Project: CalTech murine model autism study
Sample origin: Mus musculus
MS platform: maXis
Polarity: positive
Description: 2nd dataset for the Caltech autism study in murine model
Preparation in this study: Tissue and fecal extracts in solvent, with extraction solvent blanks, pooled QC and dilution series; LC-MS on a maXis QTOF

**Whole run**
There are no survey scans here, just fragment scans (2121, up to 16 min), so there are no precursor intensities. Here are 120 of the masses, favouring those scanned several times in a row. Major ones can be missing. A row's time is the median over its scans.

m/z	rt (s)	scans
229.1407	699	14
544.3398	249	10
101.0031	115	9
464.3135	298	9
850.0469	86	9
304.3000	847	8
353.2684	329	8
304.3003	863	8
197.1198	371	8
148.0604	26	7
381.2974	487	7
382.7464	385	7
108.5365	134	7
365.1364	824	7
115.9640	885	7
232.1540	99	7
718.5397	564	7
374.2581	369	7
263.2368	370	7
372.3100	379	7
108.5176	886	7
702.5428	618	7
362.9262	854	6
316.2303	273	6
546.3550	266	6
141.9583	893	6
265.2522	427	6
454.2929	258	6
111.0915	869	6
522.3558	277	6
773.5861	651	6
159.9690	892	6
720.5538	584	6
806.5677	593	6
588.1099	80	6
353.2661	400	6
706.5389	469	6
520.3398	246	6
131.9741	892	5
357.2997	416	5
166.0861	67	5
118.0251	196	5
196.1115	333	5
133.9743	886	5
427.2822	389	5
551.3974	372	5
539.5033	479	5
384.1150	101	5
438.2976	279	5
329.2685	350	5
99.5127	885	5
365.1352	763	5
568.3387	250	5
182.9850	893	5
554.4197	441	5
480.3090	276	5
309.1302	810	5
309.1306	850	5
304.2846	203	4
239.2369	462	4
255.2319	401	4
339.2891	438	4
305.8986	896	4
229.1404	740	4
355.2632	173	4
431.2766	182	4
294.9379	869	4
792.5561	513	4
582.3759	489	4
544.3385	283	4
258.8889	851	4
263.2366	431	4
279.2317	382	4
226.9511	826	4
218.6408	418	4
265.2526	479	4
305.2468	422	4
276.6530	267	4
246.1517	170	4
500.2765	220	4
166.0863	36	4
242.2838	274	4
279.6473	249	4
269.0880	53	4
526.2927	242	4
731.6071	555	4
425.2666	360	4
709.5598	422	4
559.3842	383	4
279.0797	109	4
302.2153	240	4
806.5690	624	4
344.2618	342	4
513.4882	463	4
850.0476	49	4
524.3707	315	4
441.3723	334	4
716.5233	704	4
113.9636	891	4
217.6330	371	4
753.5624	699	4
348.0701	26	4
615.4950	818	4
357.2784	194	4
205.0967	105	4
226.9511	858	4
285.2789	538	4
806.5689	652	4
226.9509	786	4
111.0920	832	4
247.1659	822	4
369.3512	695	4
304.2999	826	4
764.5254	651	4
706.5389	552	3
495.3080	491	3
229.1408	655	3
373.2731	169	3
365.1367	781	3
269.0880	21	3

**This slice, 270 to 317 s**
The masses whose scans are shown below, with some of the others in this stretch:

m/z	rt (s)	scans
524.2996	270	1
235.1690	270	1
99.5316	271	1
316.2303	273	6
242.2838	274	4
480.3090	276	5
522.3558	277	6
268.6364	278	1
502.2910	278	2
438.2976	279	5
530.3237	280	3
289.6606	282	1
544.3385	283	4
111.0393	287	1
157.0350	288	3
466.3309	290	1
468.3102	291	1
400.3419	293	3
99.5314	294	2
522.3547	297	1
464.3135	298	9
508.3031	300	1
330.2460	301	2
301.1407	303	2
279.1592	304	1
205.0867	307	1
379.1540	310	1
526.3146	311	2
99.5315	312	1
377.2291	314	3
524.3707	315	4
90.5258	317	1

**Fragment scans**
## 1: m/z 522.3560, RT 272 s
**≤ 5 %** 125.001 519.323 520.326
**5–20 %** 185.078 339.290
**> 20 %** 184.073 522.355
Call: Lipid: LPC 18:1 (C26H52NO7P, [M+H]+).
Peaks:
- 184.073: C5H15NO4P+
- 339.290: C21H39O3+
- 522.355: precursor

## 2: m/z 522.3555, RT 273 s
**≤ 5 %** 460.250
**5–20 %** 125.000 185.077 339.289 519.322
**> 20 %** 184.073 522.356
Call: Composition C26H53NO7P+; not identified further. Class: Glycerophospholipids.
Peaks:
- 125.000: C2H6O4P+
- 184.073: C5H15NO4P+
- 339.289: C21H39O3+
- 522.356: precursor

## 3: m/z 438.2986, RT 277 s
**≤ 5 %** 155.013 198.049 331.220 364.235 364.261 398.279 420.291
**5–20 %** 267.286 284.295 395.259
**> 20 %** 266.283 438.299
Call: Likely formula C21H44NO6P ([M+H]+, ion C21H45NO6P+). Class: Glycerophospholipids.
Peaks:
- 266.283: C18H36N+
- 284.295: C18H38NO+
- 364.261: C18H39NO4P+
- 438.299: precursor

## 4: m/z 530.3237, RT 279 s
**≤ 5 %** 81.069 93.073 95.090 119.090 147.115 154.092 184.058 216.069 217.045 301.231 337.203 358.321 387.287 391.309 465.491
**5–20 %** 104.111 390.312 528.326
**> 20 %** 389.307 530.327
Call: Fragments are those of a lysophosphatidylethanolamine. Mass fits LPE 22:4, C27H48NO7P, as [M+H]+. Double-bond position and branching are not determined.
Peaks:
- 81.069: C6H9+
- 389.307: C25H41O3+
- 530.327: precursor

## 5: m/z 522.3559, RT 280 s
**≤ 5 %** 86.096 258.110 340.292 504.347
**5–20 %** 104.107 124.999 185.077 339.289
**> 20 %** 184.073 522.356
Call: Fragments are those of a lysophosphatidylcholine. Mass fits LPC 18:1, C26H52NO7P, as [M+H]+.
Peaks:
- 104.107: C5H14NO+
- 124.999: C2H6O4P+
- 184.073: C5H15NO4P+
- 339.289: C21H39O3+
- 522.356: precursor

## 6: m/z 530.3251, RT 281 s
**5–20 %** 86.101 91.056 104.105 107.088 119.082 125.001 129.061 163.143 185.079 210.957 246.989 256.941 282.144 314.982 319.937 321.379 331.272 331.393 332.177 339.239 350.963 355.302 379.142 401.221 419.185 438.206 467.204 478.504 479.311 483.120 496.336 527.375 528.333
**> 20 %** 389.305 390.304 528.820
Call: Lipid: LPE 22:4 (C27H48NO7P, [M+H]+). Double-bond position and branching are not determined.
Peaks:
- 355.302: C25H39O+
- 389.305: C25H41O3+
- 401.221: C24H34O3P+

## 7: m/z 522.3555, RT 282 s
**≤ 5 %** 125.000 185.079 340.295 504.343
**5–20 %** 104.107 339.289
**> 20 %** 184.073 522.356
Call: Level 3: LPC 18:1 | C26H52NO7P | [M+H]+.
Peaks:
- 104.107: C5H14NO+
- 125.000: C2H6O4P+
- 184.073: C5H15NO4P+
- 339.289: C21H39O3+
- 504.343: C26H51NO6P+
- 522.356: precursor

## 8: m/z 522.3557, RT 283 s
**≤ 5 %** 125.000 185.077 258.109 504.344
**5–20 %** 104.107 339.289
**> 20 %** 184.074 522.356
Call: LPC 18:1, C26H52NO7P, [M+H]+; lysophosphatidylcholine by its class-specific fragments. Double-bond position and branching are not determined.
Peaks:
- 104.107: C5H14NO+
- 125.000: C2H6O4P+
- 184.074: C5H15NO4P+
- 339.289: C21H39O3+
- 504.344: C26H51NO6P+
- 522.356: precursor

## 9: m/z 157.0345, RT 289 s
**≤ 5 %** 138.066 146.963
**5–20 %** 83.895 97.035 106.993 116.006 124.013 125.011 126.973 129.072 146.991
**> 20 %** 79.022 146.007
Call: Ion formula probably C4H13O2S2+. The call may need more than this one scan.
Peaks:
- 79.022: C2H7OS+

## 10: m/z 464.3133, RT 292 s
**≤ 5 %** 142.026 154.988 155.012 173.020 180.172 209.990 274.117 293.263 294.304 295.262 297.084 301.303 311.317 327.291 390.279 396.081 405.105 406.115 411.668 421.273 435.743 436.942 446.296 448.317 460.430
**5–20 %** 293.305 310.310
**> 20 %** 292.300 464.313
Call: [M+H]+ of C23H46NO6P. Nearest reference: LPE O-18:2; the fit is partial. Belongs to ether lysophosphatidylethanolamine.
Peaks:
- 173.020: C3H10O6P+
- 292.300: C20H38N+
- 310.310: C20H40NO+
- 390.279: C20H41NO4P+
- 464.313: precursor

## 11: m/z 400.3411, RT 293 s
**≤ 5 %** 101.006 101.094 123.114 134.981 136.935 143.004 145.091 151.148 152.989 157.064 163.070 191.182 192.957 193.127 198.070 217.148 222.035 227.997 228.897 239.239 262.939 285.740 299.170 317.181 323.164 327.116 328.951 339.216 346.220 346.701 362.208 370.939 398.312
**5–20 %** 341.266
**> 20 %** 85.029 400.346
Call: Composition C23H46NO4+; not identified further. Class: Fatty Acyls.
Peaks:
- 85.029: C4H5O2+
- 151.148: C11H19+
- 239.239: C16H31O+
- 400.346: precursor

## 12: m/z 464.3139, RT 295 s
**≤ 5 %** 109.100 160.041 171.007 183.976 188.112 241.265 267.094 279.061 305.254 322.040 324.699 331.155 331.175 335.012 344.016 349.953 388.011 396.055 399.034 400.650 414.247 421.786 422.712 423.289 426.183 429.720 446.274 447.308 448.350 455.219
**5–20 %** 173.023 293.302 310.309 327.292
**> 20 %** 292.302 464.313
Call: Composition C23H47NO6P+; not identified further. Class: Glycerophospholipids.
Peaks:
- 292.302: C20H38N+
- 310.309: C20H40NO+
- 327.292: C20H39O3+
- 423.289: C21H44O6P+
- 464.313: precursor

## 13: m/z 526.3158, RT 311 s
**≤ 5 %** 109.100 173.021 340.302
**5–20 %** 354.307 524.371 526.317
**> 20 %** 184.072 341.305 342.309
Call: Lipid LPS 18:0 (C24H48NO9P, [M+H]+); chains and positions are not fixed.
Peaks:
- 184.072: C5H15NO4P+
- 341.305: C21H41O3+
- 526.317: precursor

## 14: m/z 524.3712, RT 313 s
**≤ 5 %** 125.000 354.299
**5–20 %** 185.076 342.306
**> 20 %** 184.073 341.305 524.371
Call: Composition C26H55NO7P+; not identified further. Class: Glycerophospholipids.
Peaks:
- 125.000: C2H6O4P+
- 184.073: C5H15NO4P+
- 341.305: C21H41O3+
- 524.371: precursor

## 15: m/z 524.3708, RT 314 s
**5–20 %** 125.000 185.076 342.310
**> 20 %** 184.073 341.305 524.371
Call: Composition C26H55NO7P+; not identified further. Class: Glycerophospholipids.
Peaks:
- 125.000: C2H6O4P+
- 184.073: C5H15NO4P+
- 341.305: C21H41O3+
- 524.371: precursor

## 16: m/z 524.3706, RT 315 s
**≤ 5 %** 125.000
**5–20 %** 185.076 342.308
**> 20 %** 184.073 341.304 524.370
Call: Composition C26H55NO7P+; not identified further. Class: Glycerophospholipids.
Peaks:
- 184.073: C5H15NO4P+
- 341.304: C21H41O3+
- 524.370: precursor

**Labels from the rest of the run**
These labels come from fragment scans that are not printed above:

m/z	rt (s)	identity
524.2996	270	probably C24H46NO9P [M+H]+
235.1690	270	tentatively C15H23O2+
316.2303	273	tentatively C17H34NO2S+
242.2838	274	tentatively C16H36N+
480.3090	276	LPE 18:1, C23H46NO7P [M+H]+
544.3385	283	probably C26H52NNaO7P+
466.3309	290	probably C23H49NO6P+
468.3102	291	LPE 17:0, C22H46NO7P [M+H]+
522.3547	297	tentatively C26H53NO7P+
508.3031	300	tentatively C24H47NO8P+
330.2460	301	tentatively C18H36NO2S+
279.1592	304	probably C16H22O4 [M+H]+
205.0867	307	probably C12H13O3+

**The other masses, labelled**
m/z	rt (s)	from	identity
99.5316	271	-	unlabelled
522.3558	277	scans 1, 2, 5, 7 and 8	LPC 18:1, C26H52NO7P [M+H]+
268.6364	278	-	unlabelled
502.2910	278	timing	probably [M+Na]+ of the molecule that gives 480.3090 (LPE 18:1)
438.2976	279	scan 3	probably C21H44NO6P [M+H]+
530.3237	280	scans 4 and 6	LPE 22:4, C27H48NO7P [M+H]+
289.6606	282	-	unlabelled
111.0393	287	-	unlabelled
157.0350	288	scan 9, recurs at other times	tentatively C4H13O2S2+ (perhaps background, or a peak's tail)
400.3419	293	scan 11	C23H46NO4+
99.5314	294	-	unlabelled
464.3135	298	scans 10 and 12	tentatively LPE O-18:2 or an isomer, C23H46NO6P [M+H]+
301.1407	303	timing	probably [M+Na]+ of the molecule that gives 279.1592 (C16H22O4)
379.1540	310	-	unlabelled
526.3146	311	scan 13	LPS 18:0, C24H48NO9P [M+H]+
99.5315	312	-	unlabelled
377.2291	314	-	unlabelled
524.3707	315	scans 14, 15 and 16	C26H55NO7P+
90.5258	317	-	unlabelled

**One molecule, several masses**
- At 276 s, 2 masses probably come from one molecule, LPE 18:1 (C23H46NO7P): 480.3090 [M+H]+ and 502.2910 [M+Na]+.
- At 304 s, 2 masses probably come from one molecule, C16H22O4: 279.1592 [M+H]+ and 301.1407 [M+Na]+.